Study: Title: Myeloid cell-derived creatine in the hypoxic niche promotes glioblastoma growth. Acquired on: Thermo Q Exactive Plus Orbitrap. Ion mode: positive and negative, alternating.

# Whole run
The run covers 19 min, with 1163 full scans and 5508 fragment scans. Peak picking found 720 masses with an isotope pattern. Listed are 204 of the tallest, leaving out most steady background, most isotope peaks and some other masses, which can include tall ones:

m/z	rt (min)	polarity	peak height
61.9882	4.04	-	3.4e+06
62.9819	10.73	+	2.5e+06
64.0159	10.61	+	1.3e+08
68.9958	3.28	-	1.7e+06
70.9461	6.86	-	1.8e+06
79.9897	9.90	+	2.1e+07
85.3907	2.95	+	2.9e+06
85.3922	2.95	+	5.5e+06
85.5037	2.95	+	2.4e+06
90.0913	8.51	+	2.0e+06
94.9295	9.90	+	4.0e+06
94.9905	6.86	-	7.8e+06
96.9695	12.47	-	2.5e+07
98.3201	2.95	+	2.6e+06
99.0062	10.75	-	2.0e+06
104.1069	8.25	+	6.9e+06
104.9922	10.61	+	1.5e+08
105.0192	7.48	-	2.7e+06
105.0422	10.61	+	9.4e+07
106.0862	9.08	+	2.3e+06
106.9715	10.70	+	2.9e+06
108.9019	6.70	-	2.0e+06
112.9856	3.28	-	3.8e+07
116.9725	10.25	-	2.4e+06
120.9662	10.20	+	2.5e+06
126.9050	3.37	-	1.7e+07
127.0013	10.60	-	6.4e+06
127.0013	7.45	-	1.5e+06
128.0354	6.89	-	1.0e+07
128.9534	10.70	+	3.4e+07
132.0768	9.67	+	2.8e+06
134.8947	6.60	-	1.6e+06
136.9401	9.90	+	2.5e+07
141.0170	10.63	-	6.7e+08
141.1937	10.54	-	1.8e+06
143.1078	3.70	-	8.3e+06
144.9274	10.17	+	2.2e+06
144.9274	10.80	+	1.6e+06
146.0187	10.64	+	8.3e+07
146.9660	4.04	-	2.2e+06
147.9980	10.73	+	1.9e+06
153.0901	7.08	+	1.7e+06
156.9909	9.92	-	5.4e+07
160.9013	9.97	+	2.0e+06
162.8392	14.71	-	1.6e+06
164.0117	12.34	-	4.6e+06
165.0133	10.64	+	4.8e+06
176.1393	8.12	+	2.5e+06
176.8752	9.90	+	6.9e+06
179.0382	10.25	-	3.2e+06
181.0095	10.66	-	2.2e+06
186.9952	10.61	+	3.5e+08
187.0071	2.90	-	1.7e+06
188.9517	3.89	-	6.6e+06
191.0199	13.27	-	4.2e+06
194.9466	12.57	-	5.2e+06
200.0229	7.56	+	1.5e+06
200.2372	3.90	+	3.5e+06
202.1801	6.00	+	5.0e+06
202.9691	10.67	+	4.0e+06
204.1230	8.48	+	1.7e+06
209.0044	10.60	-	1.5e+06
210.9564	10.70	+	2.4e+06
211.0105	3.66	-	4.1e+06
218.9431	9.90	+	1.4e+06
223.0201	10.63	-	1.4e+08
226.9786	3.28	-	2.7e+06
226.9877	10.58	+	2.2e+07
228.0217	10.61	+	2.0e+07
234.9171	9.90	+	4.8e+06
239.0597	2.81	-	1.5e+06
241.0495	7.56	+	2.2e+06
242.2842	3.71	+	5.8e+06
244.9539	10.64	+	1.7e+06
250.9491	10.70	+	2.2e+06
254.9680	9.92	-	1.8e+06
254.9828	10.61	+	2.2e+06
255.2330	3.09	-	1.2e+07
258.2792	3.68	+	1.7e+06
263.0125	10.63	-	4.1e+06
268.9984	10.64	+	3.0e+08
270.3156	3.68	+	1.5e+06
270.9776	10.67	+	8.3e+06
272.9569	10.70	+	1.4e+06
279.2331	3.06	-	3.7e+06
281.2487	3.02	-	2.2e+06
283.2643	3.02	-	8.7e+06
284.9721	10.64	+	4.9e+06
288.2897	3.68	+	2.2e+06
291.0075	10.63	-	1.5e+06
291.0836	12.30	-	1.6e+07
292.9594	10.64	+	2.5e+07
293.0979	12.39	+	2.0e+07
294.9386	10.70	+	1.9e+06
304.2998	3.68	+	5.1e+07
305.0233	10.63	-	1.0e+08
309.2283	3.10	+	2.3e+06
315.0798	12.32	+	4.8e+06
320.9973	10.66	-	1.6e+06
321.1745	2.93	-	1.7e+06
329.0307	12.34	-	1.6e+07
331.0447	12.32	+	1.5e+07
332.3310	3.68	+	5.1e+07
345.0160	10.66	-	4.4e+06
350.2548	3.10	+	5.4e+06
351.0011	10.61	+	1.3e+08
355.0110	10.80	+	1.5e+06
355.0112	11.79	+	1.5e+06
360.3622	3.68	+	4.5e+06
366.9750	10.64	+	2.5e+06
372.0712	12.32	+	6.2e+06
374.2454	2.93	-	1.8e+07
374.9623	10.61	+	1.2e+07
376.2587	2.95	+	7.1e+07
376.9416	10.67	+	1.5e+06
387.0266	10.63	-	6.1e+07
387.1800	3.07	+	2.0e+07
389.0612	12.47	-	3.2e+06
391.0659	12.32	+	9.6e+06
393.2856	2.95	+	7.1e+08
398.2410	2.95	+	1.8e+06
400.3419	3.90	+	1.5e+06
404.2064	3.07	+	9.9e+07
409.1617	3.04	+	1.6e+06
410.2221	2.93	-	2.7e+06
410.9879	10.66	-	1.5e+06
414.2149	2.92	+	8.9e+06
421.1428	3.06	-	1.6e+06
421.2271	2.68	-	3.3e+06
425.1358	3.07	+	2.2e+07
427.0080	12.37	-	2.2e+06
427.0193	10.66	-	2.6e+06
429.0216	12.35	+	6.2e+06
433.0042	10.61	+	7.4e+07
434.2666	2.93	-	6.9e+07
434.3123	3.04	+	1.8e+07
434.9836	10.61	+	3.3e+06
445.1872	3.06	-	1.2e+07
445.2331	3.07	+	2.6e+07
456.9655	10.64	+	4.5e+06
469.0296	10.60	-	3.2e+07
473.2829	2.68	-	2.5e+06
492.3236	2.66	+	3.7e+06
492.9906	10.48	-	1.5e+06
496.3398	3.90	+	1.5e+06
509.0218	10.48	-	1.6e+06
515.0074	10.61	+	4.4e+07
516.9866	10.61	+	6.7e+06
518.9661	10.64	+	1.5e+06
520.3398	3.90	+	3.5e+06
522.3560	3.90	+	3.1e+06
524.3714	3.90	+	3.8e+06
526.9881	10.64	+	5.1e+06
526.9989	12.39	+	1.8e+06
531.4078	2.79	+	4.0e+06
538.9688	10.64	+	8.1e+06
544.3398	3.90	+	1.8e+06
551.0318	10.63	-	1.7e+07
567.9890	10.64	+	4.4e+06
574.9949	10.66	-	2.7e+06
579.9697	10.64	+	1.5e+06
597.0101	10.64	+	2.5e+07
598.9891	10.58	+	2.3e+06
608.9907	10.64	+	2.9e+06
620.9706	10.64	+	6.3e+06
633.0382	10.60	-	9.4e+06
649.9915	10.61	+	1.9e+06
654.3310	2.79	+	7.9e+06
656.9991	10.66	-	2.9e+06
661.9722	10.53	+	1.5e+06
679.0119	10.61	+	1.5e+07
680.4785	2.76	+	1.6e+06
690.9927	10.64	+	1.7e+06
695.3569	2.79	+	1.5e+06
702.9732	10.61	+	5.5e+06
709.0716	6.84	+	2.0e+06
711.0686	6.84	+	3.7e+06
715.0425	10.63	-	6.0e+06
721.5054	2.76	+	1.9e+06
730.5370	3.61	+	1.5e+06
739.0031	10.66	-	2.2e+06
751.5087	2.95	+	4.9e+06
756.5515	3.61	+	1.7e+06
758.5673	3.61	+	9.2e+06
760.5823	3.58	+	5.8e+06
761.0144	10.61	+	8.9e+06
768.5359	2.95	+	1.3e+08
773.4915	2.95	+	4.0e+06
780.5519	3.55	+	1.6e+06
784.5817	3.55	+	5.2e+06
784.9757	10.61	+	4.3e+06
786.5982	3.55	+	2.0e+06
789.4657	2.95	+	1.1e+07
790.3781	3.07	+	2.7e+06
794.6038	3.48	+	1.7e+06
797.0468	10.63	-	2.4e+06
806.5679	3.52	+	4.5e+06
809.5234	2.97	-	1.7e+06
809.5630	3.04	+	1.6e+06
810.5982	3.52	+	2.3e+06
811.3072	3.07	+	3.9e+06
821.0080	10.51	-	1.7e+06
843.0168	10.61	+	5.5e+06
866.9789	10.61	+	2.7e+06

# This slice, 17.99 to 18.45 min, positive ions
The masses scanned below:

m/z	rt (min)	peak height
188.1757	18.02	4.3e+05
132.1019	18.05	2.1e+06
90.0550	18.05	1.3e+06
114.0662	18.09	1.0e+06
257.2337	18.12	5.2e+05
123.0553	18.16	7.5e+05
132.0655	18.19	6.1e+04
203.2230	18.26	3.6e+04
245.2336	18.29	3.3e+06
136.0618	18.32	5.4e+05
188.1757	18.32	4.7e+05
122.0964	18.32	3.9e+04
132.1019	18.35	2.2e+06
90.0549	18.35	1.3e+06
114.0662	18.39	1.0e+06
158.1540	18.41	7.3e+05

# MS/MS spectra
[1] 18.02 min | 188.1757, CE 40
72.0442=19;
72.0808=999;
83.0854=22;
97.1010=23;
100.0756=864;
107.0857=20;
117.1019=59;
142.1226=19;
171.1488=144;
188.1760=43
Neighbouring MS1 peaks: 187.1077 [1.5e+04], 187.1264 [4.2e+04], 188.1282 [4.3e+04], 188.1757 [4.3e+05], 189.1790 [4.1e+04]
Likely N8-Acetylspermidine, CC(=O)NCCCCNCCCN or a close isomer (C9H21N3O, [M+H]+). Estimated probability 0.71. Class: Carboximidic acids and derivatives.
Peak assignments: 188.1760 = C9H22N3O+ (precursor) | 171.1488 = C9H19N2O+ (NH3 lost) | 117.1019 = C5H13N2O+ (C4H9N lost) | 100.0756 = C5H10NO+ (C4H12N2 lost) | 72.0808 = C4H10N+

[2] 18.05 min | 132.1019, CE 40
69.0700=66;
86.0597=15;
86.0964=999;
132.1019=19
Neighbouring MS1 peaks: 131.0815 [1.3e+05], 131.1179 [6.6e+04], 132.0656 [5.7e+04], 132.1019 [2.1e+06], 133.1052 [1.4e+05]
[M+H]+ of C6H13NO2; a weak lead is Isoleucine, CCC(C)C(N)C(=O)O or something close to it. Estimated probability 0.53. Class: Carboxylic acids and derivatives.
Peak assignments: 132.1019 = C6H14NO2+ (precursor) | 86.0964 = C5H12N+ (CH2O2 lost) | 69.0700 = C5H9+ (CH5NO2 lost)

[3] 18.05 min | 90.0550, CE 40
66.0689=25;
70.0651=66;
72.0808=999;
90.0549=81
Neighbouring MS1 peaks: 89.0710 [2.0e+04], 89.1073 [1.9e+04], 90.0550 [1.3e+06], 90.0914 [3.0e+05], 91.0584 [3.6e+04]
Composition C3H8NO2+; not identified further. Much of the strong signal is not assigned to this ion.

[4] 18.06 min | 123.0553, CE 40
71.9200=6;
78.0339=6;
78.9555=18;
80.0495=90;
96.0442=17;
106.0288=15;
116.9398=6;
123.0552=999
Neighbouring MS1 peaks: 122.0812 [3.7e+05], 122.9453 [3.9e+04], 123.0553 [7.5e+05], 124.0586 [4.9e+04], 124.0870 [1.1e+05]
Likely Nicotinamide, NC(=O)c1cccnc1 or a close isomer (C6H6N2O, [M+H]+). Estimated probability 0.73. Class: Pyridines and derivatives.
Ranked candidates for C6H6N2O [M+H]+: Nicotinamide, NC(=O)c1cccnc1, p=45% | none of these, p=55%
Peak assignments: 123.0552 = C6H7N2O+ (precursor) | 106.0288 = C6H4NO+ (NH3 lost) | 96.0442 = C5H6NO+ (HCN lost) | 80.0495 = C5H6N+ (HNCO lost) | 78.0339 = C5H4N+ (CH3NO lost)

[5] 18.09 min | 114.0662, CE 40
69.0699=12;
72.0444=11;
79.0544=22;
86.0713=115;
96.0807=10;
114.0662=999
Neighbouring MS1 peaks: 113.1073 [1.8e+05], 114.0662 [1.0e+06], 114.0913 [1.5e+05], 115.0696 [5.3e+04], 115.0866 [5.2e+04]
C4H8N3O+; most likely C4H7N3O as [M+H]+. No structure assigned. Estimated probability 0.89.
Ranked candidates for C4H7N3O [M+H]+: Creatinine, Cn1cc(O)nc1N, p=17% | none of these, p=83%
Peak assignments: 114.0662 = C4H8N3O+ (precursor) | 86.0713 = C3H8N3+ (CO lost) | 72.0444 = C3H6NO+ (CH2N2 lost)

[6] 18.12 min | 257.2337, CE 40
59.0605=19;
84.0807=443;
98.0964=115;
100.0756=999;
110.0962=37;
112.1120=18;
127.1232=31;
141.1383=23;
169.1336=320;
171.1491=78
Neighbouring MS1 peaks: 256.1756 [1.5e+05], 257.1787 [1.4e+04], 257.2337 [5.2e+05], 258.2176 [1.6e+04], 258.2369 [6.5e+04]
C13H29N4O+; most likely C13H28N4O as [M+H]+. No structure assigned. Estimated probability 0.74.
Peak assignments: 171.1491 = C9H19N2O+ (C4H10N2 lost) | 169.1336 = C9H17N2O+ (C4H12N2 lost) | 100.0756 = C5H10NO+ | 98.0964 = C6H12N+ | 84.0807 = C5H10N+

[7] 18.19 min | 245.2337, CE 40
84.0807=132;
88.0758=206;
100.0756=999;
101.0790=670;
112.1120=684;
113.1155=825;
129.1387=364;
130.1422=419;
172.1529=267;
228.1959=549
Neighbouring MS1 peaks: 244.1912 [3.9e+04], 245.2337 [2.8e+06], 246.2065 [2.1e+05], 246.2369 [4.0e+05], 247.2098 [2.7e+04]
[M+H]+ of C12H28N4O: N1-acetylspermine, CC(=O)NCCCNCCCCNCCCN.

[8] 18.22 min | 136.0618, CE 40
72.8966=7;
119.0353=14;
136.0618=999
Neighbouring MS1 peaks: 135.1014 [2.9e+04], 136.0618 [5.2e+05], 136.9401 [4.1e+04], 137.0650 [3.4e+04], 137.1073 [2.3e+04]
Composition C5H6N5+; not identified further. Estimated probability 0.98. Class: Imidazopyrimidines. A better scan would help confirm this.
Peak assignments: 136.0618 = C5H6N5+ (precursor) | 119.0353 = C5H3N4+ (NH3 lost)

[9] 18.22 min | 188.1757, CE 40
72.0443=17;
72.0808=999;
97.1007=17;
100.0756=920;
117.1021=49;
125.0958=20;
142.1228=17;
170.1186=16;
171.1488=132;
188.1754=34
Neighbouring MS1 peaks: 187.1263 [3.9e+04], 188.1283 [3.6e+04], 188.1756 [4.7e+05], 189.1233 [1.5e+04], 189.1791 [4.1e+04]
Likely N8-Acetylspermidine, CC(=O)NCCCCNCCCN or a close isomer (C9H21N3O, [M+H]+). Estimated probability 0.71. Class: Carboximidic acids and derivatives.
Peak assignments: 188.1754 = C9H22N3O+ (precursor) | 171.1488 = C9H19N2O+ (NH3 lost) | 117.1021 = C5H13N2O+ (C4H9N lost) | 100.0756 = C5H10NO+ (C4H12N2 lost) | 72.0808 = C4H10N+

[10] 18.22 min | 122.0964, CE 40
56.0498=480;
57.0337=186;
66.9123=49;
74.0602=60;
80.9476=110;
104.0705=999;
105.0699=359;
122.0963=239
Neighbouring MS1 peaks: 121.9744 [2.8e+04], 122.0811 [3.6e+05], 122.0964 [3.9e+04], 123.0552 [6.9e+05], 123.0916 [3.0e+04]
Composition C8H12N+; not identified further. The spectrum may be mixed.

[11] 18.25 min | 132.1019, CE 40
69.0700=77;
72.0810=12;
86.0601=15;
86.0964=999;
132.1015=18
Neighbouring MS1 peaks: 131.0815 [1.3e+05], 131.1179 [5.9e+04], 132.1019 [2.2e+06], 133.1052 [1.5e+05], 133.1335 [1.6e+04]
[M+H]+ of C6H13NO2; a weak lead is Isoleucine, CCC(C)C(N)C(=O)O or something close to it. Estimated probability 0.53. Class: Carboxylic acids and derivatives.
Peak assignments: 132.1015 = C6H14NO2+ (precursor) | 86.0964 = C5H12N+ (CH2O2 lost) | 69.0700 = C5H9+ (CH5NO2 lost)

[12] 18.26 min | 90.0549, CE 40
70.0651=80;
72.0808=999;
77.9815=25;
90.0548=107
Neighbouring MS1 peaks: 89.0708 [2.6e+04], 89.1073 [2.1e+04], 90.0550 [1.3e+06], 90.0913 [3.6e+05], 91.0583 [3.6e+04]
Composition C3H8NO2+; not identified further. Much of the strong signal is not assigned to this ion.

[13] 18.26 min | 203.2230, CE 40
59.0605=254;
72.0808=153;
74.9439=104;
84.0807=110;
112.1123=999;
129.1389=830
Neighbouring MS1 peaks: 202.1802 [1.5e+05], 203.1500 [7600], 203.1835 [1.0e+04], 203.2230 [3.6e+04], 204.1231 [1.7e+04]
Composition C10H27N4+; not identified further. Estimated probability 1.00. Class: Organonitrogen compounds.
Peak assignments: 129.1389 = C7H17N2+ (C3H10N2 lost) | 84.0807 = C5H10N+ | 72.0808 = C4H10N+ | 59.0605 = C2H7N2+

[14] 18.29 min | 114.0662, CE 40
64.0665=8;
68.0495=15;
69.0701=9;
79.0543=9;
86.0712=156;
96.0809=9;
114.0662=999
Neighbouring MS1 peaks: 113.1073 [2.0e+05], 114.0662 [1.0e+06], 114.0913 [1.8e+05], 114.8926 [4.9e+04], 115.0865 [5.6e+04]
[M+H]+ of C4H7N3O; a weak lead is Creatinine, CN1CC(=O)NC1=N or something close to it. Estimated probability 0.52. Class: Carboxylic acids and derivatives.
Ranked candidates: Creatinine, CN1CC(=O)NC1=N as [M+H]+, p=37% | Creatine, CN(CC(=O)O)C(=N)N as [M+H-H2O]+, p=7% | none of these, p=56%
Peak assignments: 114.0662 = C4H8N3O+ (precursor) | 86.0712 = C3H8N3+ (CO lost)

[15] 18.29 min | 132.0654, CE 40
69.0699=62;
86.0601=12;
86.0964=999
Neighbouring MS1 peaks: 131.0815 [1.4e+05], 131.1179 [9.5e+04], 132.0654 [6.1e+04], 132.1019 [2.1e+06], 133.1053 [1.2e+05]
Composition C5H10NO3+; not identified further. A better scan would help confirm this. Much of the strong signal is not assigned to this ion. The spectrum may be mixed.

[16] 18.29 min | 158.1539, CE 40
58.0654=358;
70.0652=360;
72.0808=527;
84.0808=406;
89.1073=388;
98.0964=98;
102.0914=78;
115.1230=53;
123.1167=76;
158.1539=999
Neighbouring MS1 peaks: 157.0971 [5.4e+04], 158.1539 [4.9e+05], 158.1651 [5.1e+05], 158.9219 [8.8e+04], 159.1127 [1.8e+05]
C9H20NO+; most likely C9H19NO as [M+H]+. No structure assigned. Estimated probability 0.74. The spectrum may be mixed.
Ranked candidates for C9H19NO [M+H]+: 2,2,6,6-Tetramethyl-4-piperidinol, CC1(C)CC(O)CC(C)(C)N1, p=44% | none of these, p=56%
Peak assignments: 158.1539 = C9H20NO+ (precursor) | 123.1167 = C9H15+ (H2O + NH3 lost) | 102.0914 = C5H12NO+ (C4H8 lost) | 98.0964 = C6H12N+ (C3H8O lost) | 84.0808 = C5H10N+ (C4H10O lost) | 72.0808 = C4H10N+ (C5H10O lost) | 70.0652 = C4H8N+ (C5H12O lost) | 58.0654 = C3H8N+

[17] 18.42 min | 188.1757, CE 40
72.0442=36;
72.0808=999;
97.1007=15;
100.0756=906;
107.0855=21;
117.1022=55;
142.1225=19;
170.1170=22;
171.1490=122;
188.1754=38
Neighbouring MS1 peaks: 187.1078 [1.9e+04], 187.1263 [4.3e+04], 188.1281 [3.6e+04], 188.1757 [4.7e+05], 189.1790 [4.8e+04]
Likely N8-Acetylspermidine, CC(=O)NCCCCNCCCN or a close isomer (C9H21N3O, [M+H]+). Estimated probability 0.71. Class: Carboximidic acids and derivatives.
Peak assignments: 188.1754 = C9H22N3O+ (precursor) | 171.1490 = C9H19N2O+ (NH3 lost) | 117.1022 = C5H13N2O+ (C4H9N lost) | 100.0756 = C5H10NO+ (C4H12N2 lost) | 72.0808 = C4H10N+

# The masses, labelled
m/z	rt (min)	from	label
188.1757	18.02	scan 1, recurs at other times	likely N8-Acetylspermidine or an isomer, C9H21N3O [M+H]+ (perhaps background, or a peak's tail)
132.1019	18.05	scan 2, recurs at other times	tentatively Isoleucine or an isomer, C6H13NO2 [M+H]+ (perhaps background, or a peak's tail)
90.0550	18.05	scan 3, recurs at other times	probably C3H8NO2+ (the spectrum may be mixed) (perhaps background, or a peak's tail)
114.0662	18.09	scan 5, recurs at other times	probably C4H7N3O [M+H]+ (perhaps background, or a peak's tail)
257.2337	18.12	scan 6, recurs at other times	probably C13H28N4O [M+H]+ (perhaps background, or a peak's tail)
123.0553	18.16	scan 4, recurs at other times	likely Nicotinamide or an isomer, C6H6N2O [M+H]+ (perhaps background, or a peak's tail)
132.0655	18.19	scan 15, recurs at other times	probably C5H10NO3+ (the spectrum may be mixed) (perhaps background, or a peak's tail)
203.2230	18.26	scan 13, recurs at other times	C10H27N4+ (perhaps background, or a peak's tail)
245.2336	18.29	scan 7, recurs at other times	likely N1-acetylspermine, C12H28N4O [M+H]+ (perhaps background, or a peak's tail)
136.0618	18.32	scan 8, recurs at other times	probably C5H6N5+ (perhaps background, or a peak's tail)
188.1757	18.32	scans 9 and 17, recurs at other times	likely N8-Acetylspermidine or an isomer, C9H21N3O [M+H]+ (perhaps background, or a peak's tail)
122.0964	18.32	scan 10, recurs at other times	probably C8H12N+ (the spectrum may be mixed) (perhaps background, or a peak's tail)
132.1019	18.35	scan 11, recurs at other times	tentatively Isoleucine or an isomer, C6H13NO2 [M+H]+ (perhaps background, or a peak's tail)
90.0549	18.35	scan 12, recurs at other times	probably C3H8NO2+ (the spectrum may be mixed) (perhaps background, or a peak's tail)
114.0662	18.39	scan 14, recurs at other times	tentatively Creatinine or an isomer, C4H7N3O [M+H]+ (perhaps background, or a peak's tail)
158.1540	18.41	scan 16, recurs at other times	probably C9H19NO [M+H]+ (the spectrum may be mixed) (perhaps background, or a peak's tail)